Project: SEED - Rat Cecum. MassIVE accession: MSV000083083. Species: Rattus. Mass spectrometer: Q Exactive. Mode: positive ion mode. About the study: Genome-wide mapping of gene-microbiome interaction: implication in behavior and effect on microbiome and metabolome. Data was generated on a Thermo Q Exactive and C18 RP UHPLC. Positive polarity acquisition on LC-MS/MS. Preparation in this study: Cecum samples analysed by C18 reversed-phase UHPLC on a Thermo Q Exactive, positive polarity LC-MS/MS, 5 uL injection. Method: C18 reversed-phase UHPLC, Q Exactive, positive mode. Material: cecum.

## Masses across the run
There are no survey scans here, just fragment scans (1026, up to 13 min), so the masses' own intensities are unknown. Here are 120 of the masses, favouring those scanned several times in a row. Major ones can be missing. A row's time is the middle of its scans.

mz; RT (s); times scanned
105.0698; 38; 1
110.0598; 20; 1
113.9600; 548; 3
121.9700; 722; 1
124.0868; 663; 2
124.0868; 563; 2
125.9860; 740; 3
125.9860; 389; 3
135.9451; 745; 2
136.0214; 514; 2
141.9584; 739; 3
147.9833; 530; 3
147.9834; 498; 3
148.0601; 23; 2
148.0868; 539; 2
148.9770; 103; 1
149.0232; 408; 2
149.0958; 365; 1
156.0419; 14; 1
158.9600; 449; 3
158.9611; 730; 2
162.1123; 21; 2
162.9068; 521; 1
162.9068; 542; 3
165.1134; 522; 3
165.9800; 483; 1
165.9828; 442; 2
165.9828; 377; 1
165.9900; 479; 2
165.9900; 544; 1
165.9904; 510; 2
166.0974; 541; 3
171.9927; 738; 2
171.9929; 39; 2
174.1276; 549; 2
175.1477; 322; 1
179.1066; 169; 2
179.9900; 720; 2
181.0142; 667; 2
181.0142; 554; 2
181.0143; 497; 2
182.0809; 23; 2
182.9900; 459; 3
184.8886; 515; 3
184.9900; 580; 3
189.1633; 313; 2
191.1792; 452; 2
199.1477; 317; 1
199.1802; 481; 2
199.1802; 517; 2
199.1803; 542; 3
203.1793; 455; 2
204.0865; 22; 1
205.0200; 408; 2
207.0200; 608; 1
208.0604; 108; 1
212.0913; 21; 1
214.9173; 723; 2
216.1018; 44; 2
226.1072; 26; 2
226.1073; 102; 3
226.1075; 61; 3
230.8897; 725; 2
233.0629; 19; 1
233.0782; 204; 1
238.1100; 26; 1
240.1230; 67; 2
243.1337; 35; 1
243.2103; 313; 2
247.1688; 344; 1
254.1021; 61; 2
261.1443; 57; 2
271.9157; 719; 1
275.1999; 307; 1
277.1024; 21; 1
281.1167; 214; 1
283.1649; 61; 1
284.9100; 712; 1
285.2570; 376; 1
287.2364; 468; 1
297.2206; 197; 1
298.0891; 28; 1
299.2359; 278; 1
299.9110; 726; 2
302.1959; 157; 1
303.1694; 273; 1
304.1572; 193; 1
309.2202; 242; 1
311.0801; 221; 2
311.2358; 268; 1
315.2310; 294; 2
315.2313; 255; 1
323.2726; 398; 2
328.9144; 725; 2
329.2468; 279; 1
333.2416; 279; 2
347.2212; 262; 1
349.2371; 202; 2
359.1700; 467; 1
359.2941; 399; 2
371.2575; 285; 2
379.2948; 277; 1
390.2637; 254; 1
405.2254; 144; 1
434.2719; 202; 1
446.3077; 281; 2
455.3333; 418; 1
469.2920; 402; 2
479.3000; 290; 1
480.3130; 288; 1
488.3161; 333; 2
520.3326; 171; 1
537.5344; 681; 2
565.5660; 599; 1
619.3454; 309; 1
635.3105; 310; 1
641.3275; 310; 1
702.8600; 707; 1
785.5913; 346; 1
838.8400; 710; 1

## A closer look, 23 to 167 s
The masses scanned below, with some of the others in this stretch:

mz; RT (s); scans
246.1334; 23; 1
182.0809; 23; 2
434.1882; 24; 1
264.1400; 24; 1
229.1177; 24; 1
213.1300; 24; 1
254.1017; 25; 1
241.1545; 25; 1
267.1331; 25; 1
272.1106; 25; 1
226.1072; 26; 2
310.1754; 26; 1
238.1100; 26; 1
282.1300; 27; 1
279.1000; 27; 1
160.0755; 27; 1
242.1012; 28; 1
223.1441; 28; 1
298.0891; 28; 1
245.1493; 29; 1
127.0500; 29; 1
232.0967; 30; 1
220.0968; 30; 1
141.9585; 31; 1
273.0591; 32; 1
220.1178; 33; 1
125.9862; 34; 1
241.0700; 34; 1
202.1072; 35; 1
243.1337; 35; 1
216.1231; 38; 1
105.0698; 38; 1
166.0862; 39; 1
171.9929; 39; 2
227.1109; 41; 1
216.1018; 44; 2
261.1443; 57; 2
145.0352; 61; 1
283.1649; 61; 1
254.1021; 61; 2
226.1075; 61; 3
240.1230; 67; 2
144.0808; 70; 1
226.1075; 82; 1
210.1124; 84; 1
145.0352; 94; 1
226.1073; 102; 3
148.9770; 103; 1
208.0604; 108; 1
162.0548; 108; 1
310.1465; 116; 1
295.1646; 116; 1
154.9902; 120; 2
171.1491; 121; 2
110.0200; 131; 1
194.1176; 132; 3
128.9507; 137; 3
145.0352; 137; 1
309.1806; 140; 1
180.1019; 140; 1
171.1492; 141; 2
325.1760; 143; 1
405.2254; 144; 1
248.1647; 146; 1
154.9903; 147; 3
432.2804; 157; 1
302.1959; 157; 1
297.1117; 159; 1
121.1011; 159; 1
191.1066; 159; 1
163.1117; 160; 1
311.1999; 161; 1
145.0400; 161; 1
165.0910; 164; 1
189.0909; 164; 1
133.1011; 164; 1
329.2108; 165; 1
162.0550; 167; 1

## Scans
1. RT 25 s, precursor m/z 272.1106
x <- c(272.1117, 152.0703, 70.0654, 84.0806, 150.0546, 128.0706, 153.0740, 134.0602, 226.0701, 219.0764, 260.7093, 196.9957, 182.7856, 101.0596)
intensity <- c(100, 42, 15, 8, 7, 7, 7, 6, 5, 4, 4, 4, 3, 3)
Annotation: Tentative composition C10H19NNaO6+. This ion alone may not settle the call.
Fragment ions: 70.0654 C4H8N+; 84.0806 C5H10N+; 101.0596 C5H9O2+; 128.0706 C6H10NO2+; 134.0602 C8H8NO+; 150.0546 C8H8NO2+; 152.0703 C8H10NO2+; 272.1117 C10H19NNaO6+ precursor

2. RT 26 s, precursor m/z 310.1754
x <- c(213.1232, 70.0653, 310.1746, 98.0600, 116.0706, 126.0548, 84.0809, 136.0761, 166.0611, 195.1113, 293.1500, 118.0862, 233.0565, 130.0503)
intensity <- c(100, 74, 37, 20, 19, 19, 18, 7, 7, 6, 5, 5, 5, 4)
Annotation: Likely Pro-Pro-Pro, O=C(O)C1CCCN1C(=O)C1CCCN1C(=O)C1CCCN1 or a close isomer (C15H23N3O4, [M+H]+). Likely class: Polypeptides.
Fragment ions: 70.0653 C4H8N+; 84.0809 C5H10N+; 98.0600 C5H8NO+; 116.0706 C5H10NO2+; 118.0862 C5H12NO2+; 126.0548 C6H8NO2+; 130.0503 C5H8NO3+; 136.0761 C8H10NO+; 166.0611 C7H8N3O2+; 213.1232 C10H17N2O3+ loss of C5H7NO; 293.1500 C15H21N2O4+ loss of NH3; 310.1746 C15H24N3O4+ precursor

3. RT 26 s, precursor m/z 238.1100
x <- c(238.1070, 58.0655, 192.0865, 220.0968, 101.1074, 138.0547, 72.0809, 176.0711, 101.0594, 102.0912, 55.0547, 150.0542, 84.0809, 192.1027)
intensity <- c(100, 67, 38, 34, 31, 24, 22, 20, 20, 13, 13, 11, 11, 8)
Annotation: Tentative composition C12H16NO4+.
Fragment ions: 55.0547 C4H7+; 58.0655 C3H8N+; 72.0809 C4H10N+; 84.0809 C5H10N+; 101.0594 C5H9O2+; 102.0912 C5H12NO+; 138.0547 C7H8NO2+; 150.0542 C8H8NO2+ loss of C4H8O2; 176.0711 C10H10NO2+ loss of C2H6O2; 192.1027 C11H14NO2+ loss of CH2O2; 220.0968 C12H14NO3+ loss of H2O; 238.1070 C12H16NO4+ precursor

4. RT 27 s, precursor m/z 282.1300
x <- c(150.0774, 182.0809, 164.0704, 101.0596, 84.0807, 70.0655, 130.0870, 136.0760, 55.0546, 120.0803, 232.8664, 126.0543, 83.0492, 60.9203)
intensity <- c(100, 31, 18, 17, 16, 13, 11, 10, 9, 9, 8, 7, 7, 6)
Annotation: By mass alone: 150.0774 C6H8N5+, 120.0803 C8H10N+, 101.0596 C5H9O2+, 84.0807 C5H10N+, 83.0492 C5H7O+, 70.0655 C4H8N+, 55.0546 C4H7+. No confident formula. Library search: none.

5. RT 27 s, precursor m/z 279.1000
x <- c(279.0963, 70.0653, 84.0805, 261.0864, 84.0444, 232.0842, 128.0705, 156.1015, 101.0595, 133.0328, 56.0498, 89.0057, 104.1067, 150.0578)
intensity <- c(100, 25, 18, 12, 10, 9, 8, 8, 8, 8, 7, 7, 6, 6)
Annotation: Mass differences fit C5H7NO3 to 150.0578. By mass alone: 156.1015 C8H14NO2+, 128.0705 C6H10NO2+, 104.1067 C5H14NO+, 101.0595 C5H9O2+, 84.0805 C5H10N+, 84.0444 C4H6NO+, 70.0653 C4H8N+, 56.0498 C3H6N+. No confident formula. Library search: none.

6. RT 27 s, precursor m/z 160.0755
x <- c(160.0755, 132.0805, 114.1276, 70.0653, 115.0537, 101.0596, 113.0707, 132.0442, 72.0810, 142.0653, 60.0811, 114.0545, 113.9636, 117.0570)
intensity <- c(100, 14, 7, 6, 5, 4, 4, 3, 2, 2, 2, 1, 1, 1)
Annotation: Likely formula C10H9NO ([M+H]+, ion C10H10NO+).

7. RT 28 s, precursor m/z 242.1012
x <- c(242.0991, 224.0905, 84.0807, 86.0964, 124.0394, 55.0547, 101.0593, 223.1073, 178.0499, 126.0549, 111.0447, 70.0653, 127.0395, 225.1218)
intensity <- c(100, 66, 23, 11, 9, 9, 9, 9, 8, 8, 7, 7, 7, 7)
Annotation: Mass differences fit H2O to 224.0905. Tentative formulas, best first: C11H16NO5+, score 0.63. Top candidate: [M+H]+ of C11H15NO5. Assuming C11H16NO5+: fragment formulas: 178.0499 C9H8NO3+, 127.0395 C6H7O3+, 126.0549 C6H8NO2+, 124.0394 C6H6NO2+, 111.0447 C6H7O2+, 101.0593 C5H9O2+, 86.0964 C5H12N+, 84.0807 C5H10N+, 70.0653 C4H8N+, 55.0547 C4H7+. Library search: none.

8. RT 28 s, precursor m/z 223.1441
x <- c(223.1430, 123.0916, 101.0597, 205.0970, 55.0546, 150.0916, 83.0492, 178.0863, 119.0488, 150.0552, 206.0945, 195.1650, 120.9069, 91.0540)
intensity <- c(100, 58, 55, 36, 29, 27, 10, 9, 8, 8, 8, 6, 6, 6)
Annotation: The ion is C12H19N2O2+. A better scan would help confirm this.
Fragment ions: 55.0546 C4H7+; 83.0492 C5H7O+; 91.0540 C7H7+; 101.0597 C5H9O2+; 119.0488 C8H7O+; 123.0916 C7H11N2+; 150.0552 C8H8NO2+ loss of C4H11N; 150.0916 C9H12NO+ loss of C3H7NO; 178.0863 C10H12NO2+ loss of C2H7N; 223.1430 C12H19N2O2+ precursor

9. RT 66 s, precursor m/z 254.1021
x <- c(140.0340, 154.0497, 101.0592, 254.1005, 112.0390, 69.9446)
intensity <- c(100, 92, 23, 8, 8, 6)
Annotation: The ion is C12H16NO5+. Likely class: Pyridines and derivatives.
Fragment ions: 101.0592 C5H9O2+; 112.0390 C5H6NO2+; 140.0340 C6H6NO3+; 154.0497 C7H8NO3+; 254.1005 C12H16NO5+ precursor

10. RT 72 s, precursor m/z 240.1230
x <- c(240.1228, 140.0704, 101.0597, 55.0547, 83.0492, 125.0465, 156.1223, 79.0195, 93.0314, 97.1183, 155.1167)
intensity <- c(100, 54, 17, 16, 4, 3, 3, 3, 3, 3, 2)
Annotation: The ion is C12H18NO4+.
Structure candidates for C12H17NO4 [M+H]+, most likely first: CCc1c(O)c(=O)ccn1CCCCC(=O)O (in silico) 17%; not listed 83%
Fragment ions: 55.0547 C4H7+; 83.0492 C5H7O+; 101.0597 C5H9O2+; 140.0704 C7H10NO2+; 240.1228 C12H18NO4+ precursor

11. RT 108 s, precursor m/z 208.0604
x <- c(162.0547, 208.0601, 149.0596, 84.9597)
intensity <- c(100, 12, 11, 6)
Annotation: Likely formula C10H9NO4 ([M+H]+, ion C10H10NO4+).
Fragment ions: 149.0596 C9H9O2+ loss of CHNO2; 162.0547 C9H8NO2+ loss of CH2O2; 208.0601 C10H10NO4+ precursor

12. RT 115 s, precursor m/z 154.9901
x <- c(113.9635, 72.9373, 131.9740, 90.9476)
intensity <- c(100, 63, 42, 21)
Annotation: Reads as inorganic or metal-containing ion.

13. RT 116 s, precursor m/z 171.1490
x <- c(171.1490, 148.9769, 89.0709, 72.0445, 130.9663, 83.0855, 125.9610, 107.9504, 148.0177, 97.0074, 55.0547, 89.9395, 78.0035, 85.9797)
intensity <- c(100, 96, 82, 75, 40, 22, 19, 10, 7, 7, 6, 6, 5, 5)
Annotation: Tentative composition C9H19N2O+.
Fragment ions: 55.0547 C4H7+; 72.0445 C3H6NO+ loss of C6H13N; 83.0855 C6H11+ loss of C3H8N2O; 89.0709 C3H9N2O+ loss of C6H10; 171.1490 C9H19N2O+ precursor

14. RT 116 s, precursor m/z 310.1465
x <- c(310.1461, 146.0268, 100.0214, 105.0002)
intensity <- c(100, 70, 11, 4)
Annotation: Likely formula C16H23NO3S ([M+H]+, ion C16H24NO3S+).
Structure candidates for C16H23NO3S [M+H]+, most likely first: CCC(C)(C)c1ccc(OCC2NC(C(=O)O)CS2)cc1 16%; Cc1ccc(C(C)(C)C)c(OCC2NC(C(=O)O)CS2)c1 4%; not listed 80%
Fragment ions: 100.0214 C4H6NS+; 105.0002 C3H5O2S+; 146.0268 C5H8NO2S+; 310.1461 C16H24NO3S+ precursor

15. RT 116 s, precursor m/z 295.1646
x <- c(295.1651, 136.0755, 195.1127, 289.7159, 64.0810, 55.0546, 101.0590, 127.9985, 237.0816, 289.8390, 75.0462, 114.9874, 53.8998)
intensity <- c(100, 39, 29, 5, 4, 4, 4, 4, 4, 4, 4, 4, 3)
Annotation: Likely formula C15H22N2O4 ([M+H]+, ion C15H23N2O4+). A better scan would help confirm this.
Structure candidates for C15H22N2O4 [M+H]+, most likely first: H-Tyr-Leu-OH, CC(C)CC(NC(=O)C(N)Cc1ccc(O)cc1)C(=O)O 10%; H-Tyr-Ile-OH, CCC(C)C(NC(=O)C(N)Cc1ccc(O)cc1)C(=O)O 4%; CNC(=O)C(Cc1ccc(O)cc1)NC(=O)OC(C)(C)C 4%; not listed 82%
Fragment ions: 55.0546 C4H7+; 101.0590 C5H9O2+; 127.9985 C4H2NO4+; 136.0755 C8H10NO+; 195.1127 C10H15N2O2+; 295.1651 C15H23N2O4+ precursor

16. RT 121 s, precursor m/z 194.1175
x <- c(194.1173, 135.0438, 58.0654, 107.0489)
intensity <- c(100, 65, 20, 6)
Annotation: [M]+ of C11H16NO2; best candidate, uncertain: (4-carboxyphenyl)methyl-trimethylazanium, C[N+](C)(C)Cc1ccc(C(=O)O)cc1.
Structure candidates for C11H16NO2 [M]+, most likely first: (4-carboxyphenyl)methyl-trimethylazanium, C[N+](C)(C)Cc1ccc(C(=O)O)cc1 58%; (3-carboxyphenyl)methyl-trimethylazanium, C[N+](C)(C)Cc1cccc(C(=O)O)c1 6%; not listed 36%
Fragment ions: 58.0654 C3H8N+; 107.0489 C7H7O+ loss of C4H9NO; 135.0438 C8H7O2+ loss of C3H9N; 194.1173 C11H16NO2+ precursor

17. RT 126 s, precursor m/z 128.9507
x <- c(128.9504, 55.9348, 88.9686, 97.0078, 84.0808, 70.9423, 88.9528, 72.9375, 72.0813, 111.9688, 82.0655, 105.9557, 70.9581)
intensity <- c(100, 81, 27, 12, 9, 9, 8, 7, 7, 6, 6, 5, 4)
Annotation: Reads as inorganic or metal-containing ion.

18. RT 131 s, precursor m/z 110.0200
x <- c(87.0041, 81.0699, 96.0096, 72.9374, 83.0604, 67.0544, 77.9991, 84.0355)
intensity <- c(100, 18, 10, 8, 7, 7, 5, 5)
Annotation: Reads as inorganic or metal-containing ion. A better scan would help confirm this.

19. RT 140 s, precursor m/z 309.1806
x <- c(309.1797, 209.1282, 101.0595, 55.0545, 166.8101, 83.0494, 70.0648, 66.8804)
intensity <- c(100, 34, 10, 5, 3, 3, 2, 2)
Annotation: Tentative composition C16H25N2O4+.
Fragment ions: 55.0545 C4H7+; 70.0648 C4H8N+; 83.0494 C5H7O+; 101.0595 C5H9O2+; 209.1282 C11H17N2O2+; 309.1797 C16H25N2O4+ precursor

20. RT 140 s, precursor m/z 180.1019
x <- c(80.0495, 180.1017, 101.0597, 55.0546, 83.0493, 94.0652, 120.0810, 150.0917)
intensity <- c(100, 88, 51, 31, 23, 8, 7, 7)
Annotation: The ion is C10H14NO2+.
Structure candidates for C10H14NO2 [M]+, most likely first: carboxybutylpyridinium, O=C(O)CCCC[n+]1ccccc1 29%; not listed 71%
Fragment ions: 55.0546 C4H7+; 80.0495 C5H6N+; 83.0493 C5H7O+ loss of C5H7NO; 94.0652 C6H8N+ loss of C4H6O2; 101.0597 C5H9O2+ loss of C5H5N; 120.0810 C8H10N+ loss of C2H4O2; 150.0917 C9H12NO+ loss of CH2O; 180.1017 C10H14NO2+ precursor

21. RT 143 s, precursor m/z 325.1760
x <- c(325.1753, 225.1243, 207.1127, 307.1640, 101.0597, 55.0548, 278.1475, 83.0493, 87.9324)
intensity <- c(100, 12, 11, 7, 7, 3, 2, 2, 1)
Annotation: Tentative composition C16H25N2O5+. A better scan would help confirm this.
Fragment ions: 55.0548 C4H7+; 83.0493 C5H7O+; 101.0597 C5H9O2+; 207.1127 C11H15N2O2+; 307.1640 C16H23N2O4+ loss of H2O; 325.1753 C16H25N2O5+ precursor

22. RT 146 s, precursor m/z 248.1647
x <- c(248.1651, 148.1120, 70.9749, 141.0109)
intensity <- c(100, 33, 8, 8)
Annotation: The ion is C15H22NO2+. A better scan would help confirm this.
Fragment ions: 148.1120 C10H14N+; 248.1651 C15H22NO2+ precursor

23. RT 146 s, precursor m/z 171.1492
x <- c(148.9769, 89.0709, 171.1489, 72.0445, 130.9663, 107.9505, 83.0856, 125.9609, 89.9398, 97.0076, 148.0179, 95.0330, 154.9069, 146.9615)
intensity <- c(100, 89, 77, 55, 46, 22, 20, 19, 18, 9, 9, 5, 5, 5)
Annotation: Tentative composition C9H19N2O+.

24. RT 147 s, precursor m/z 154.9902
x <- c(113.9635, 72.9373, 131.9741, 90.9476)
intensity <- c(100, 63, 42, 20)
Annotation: Reads as inorganic or metal-containing ion.

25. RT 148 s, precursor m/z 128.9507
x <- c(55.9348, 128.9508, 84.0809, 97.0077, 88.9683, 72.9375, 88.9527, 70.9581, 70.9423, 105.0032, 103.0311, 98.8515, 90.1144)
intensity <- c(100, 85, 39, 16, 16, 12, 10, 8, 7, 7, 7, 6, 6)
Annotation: Reads as inorganic or metal-containing ion.

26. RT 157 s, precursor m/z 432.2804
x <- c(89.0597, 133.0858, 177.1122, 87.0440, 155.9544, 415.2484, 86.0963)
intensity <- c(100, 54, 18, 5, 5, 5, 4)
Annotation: Likely Nonaethylene glycol, OCCOCCOCCOCCOCCOCCOCCOCCOCCO (C18H38O10, [M+NH4]+). Likely class: Organooxygen compounds.
Structure candidates for C18H38O10 [M+NH4]+, most likely first: Nonaethylene glycol, OCCOCCOCCOCCOCCOCCOCCOCCOCCO 87%; not listed 13%
Fragment ions: 87.0440 C4H7O2+; 89.0597 C4H9O2+ from *CCOCCO; 133.0858 C6H13O3+ from *CCOCCOCCO; 177.1122 C8H17O4+ from *CCOCCOCCOCCO

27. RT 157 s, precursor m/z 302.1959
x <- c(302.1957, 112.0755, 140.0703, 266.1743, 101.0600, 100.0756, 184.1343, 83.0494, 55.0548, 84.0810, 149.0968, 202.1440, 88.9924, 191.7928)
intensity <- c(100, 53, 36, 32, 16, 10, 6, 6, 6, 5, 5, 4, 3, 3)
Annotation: Likely formula C15H27NO5 ([M+H]+, ion C15H28NO5+). Likely class: Fatty Acyls.
Fragment ions: 55.0548 C4H7+; 83.0494 C5H7O+; 84.0810 C5H10N+; 100.0756 C5H10NO+; 101.0600 C5H9O2+; 112.0755 C6H10NO+; 140.0703 C7H10NO2+; 149.0968 C10H13O+; 202.1440 C10H20NO3+; 266.1743 C15H24NO3+ loss of 2 H2O; 302.1957 C15H28NO5+ precursor

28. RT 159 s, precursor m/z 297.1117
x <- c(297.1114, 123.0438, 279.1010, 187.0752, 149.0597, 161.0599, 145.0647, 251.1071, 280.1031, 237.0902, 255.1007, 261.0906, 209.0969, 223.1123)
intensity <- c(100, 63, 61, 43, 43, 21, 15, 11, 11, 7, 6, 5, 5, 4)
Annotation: The ion is C18H17O4+.
Fragment ions: 123.0438 C7H7O2+; 145.0647 C10H9O+; 149.0597 C9H9O2+; 161.0599 C10H9O2+; 187.0752 C12H11O2+; 223.1123 C16H15O+ loss of C2H2O3; 237.0902 C16H13O2+ loss of C2H4O2; 251.1071 C17H15O2+ loss of CH2O2; 255.1007 C16H15O3+ loss of C2H2O; 261.0906 C18H13O2+ loss of 2 H2O; 279.1010 C18H15O3+ loss of H2O; 297.1114 C18H17O4+ precursor

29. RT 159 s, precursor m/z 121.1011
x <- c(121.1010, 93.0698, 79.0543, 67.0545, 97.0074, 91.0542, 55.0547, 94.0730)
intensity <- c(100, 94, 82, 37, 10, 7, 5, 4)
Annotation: The ion is C9H13+.
Fragment ions: 55.0547 C4H7+ loss of C5H6; 67.0545 C5H7+ loss of C4H6; 79.0543 C6H7+ loss of C3H6; 91.0542 C7H7+ loss of C2H6; 93.0698 C7H9+ loss of C2H4; 121.1010 C9H13+ precursor

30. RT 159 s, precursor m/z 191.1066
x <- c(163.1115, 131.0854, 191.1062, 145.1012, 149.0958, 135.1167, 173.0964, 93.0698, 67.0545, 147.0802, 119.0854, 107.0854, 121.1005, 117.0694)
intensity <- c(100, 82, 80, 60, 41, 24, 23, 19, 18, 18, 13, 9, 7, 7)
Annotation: The ion is C12H15O2+.
Fragment ions: 67.0545 C5H7+; 93.0698 C7H9+ loss of C5H6O2; 107.0854 C8H11+ loss of C4H4O2; 117.0694 C9H9+ loss of C3H6O2; 119.0854 C9H11+ loss of C3H4O2; 121.1005 C9H13+ loss of C3H2O2; 131.0854 C10H11+ loss of C2H4O2; 135.1167 C10H15+ loss of C2O2; 145.1012 C11H13+ loss of CH2O2; 147.0802 C10H11O+ loss of C2H4O; 149.0958 C10H13O+ loss of C2H2O; 163.1115 C11H15O+ loss of CO; 173.0964 C12H13O+ loss of H2O; 191.1062 C12H15O2+ precursor

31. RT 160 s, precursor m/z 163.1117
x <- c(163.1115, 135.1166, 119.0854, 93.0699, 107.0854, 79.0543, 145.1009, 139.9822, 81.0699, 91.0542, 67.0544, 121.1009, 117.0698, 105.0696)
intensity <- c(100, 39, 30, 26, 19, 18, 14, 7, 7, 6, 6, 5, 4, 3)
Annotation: The ion is C11H15O+.
Fragment ions: 67.0544 C5H7+ loss of C6H8O; 79.0543 C6H7+ loss of C5H8O; 81.0699 C6H9+ loss of C5H6O; 91.0542 C7H7+ loss of C4H8O; 93.0699 C7H9+ loss of C4H6O; 105.0696 C8H9+ loss of C3H6O; 107.0854 C8H11+ loss of C3H4O; 117.0698 C9H9+ loss of C2H6O; 119.0854 C9H11+ loss of C2H4O; 121.1009 C9H13+ loss of C2H2O; 135.1166 C10H15+ loss of CO; 145.1009 C11H13+ loss of H2O; 163.1115 C11H15O+ precursor

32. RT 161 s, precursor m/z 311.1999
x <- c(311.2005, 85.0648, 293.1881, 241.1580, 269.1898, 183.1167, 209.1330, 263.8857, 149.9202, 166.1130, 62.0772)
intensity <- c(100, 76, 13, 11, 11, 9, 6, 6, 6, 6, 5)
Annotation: The ion is C21H27O2+.
Structure candidates, most likely first: CC(=O)C1CC=C2C3=C(CCC21C)C1(C)CCC(=O)C=C1CC3 as [M+H]+ 26%; CC(=O)C1CCC2C3C=CC4=CC(=O)CCC4(C)C3C(O)CC12C as [M+H-H2O]+ 9%; 12ss-Hydroxy-pregna-4,6-dien-3,20-dion, CC(=O)C1CCC2C3C=CC4=CC(=O)CCC4(C)C3CC(O)C12C as [M+H-H2O]+ 8%; not listed 57%
Fragment ions: 85.0648 C5H9O+; 183.1167 C14H15+; 209.1330 C16H17+; 241.1580 C17H21O+ loss of C4H6O; 269.1898 C19H25O+ loss of C2H2O; 311.2005 C21H27O2+ precursor

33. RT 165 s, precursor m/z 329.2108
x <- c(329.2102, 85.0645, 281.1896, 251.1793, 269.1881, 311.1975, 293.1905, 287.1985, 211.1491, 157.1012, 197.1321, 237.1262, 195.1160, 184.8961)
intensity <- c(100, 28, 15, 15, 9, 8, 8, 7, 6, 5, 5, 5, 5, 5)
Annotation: [M+H]+ of C21H28O3; best candidate, uncertain: 11-Ketoprogesterone, CC(=O)C1CCC2C3CCC4=CC(=O)CCC4(C)C3C(=O)CC12C. A better scan would help confirm this.
Structure candidates for C21H28O3 [M+H]+, most likely first: 11-Ketoprogesterone, CC(=O)C1CCC2C3CCC4=CC(=O)CCC4(C)C3C(=O)CC12C 57%; 6-Ketoprogesterone, CC(=O)C1CCC2C3CC(=O)C4=CC(=O)CCC4(C)C3CCC12C 7%; CC(=O)C1CCC2C3CCC45OC4C(=O)CCC5(C)C3=CCC12C 5%; not listed 31%
Fragment ions: 85.0645 C5H9O+; 157.1012 C12H13+; 195.1160 C15H15+; 197.1321 C15H17+; 251.1793 C19H23+ loss of C2H6O3; 281.1896 C20H25O+ loss of CH4O2; 293.1905 C21H25O+ loss of 2 H2O; 329.2102 C21H29O3+ precursor

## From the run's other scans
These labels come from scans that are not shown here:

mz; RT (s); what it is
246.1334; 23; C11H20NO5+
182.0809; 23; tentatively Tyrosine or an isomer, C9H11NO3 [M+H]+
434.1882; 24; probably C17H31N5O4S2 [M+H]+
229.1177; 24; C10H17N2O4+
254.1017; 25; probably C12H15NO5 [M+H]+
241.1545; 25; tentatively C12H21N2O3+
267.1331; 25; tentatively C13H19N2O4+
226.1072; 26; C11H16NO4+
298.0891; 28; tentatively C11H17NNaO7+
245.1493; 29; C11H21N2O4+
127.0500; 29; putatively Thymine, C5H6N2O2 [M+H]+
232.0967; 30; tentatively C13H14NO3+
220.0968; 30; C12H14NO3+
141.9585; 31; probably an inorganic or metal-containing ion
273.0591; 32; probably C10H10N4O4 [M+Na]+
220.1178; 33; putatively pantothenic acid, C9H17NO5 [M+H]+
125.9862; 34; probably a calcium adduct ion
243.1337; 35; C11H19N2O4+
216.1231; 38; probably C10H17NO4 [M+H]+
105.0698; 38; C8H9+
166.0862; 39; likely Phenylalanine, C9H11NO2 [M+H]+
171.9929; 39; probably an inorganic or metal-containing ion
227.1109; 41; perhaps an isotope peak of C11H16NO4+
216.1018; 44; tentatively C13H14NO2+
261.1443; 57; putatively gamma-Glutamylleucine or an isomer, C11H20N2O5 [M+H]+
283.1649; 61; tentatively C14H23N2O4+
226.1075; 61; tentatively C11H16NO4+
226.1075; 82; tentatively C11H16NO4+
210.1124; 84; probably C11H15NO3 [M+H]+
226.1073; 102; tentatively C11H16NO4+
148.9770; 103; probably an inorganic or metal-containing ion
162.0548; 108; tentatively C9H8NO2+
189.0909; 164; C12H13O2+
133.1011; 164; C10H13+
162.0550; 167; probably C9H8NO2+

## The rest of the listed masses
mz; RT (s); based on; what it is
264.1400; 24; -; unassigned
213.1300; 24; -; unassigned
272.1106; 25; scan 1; tentatively C10H19NNaO6+
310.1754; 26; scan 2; likely Pro-Pro-Pro or an isomer, C15H23N3O4 [M+H]+
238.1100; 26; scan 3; tentatively C12H16NO4+
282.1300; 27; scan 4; unassigned
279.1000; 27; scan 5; unassigned
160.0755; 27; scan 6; probably C10H9NO [M+H]+
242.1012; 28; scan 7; unassigned
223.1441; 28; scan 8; probably C12H19N2O2+
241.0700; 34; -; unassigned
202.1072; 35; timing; probably [M+H-H2O]+ of the molecule that gives 220.1178 (putatively pantothenic acid)
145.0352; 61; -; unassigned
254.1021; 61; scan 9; C12H16NO5+
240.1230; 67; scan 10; C12H18NO4+
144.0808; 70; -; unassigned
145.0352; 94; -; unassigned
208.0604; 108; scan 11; probably C10H9NO4 [M+H]+
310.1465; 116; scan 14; probably C16H23NO3S [M+H]+
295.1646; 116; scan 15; probably C15H22N2O4 [M+H]+
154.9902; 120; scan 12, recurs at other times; probably an inorganic or metal-containing ion (perhaps background, or a peak's tail)
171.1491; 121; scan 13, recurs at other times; tentatively C9H19N2O+ (perhaps background, or a peak's tail)
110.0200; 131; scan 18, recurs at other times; probably an inorganic or metal-containing ion (perhaps background, or a peak's tail)
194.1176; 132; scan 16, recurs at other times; tentatively (4-carboxyphenyl)methyl-trimethylazanium, C11H16NO2 [M]+, usually a lab contaminant (perhaps background, or a peak's tail)
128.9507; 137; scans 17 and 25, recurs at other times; probably an inorganic or metal-containing ion (perhaps background, or a peak's tail)
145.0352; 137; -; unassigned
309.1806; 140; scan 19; tentatively C16H25N2O4+
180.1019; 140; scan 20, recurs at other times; C10H14NO2+ (perhaps background, or a peak's tail)
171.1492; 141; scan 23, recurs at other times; tentatively C9H19N2O+ (perhaps background, or a peak's tail)
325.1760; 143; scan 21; tentatively C16H25N2O5+
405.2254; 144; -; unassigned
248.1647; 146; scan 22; probably C15H22NO2+
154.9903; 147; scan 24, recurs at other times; probably an inorganic or metal-containing ion (perhaps background, or a peak's tail)
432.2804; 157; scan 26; likely Nonaethylene glycol, C18H38O10 [M+NH4]+, usually a lab contaminant
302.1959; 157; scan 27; probably C15H27NO5 [M+H]+
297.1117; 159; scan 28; C18H17O4+
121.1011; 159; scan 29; C9H13+
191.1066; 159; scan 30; C12H15O2+
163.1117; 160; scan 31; C11H15O+
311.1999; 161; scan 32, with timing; probably [M+H-H2O]+ of the molecule that gives 329.2108 (tentatively 11-Ketoprogesterone)
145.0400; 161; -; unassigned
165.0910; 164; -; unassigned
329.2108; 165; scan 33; tentatively 11-Ketoprogesterone, C21H28O3 [M+H]+

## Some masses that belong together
- At 33 s, 2 masses probably come from one molecule, putatively pantothenic acid (C9H17NO5): 220.1178 [M+H]+ and 202.1072 [M+H-H2O]+.
- At 165 s, 2 masses probably come from one molecule, tentatively 11-Ketoprogesterone (C21H28O3): 329.2108 [M+H]+ and 311.1999 [M+H-H2O]+.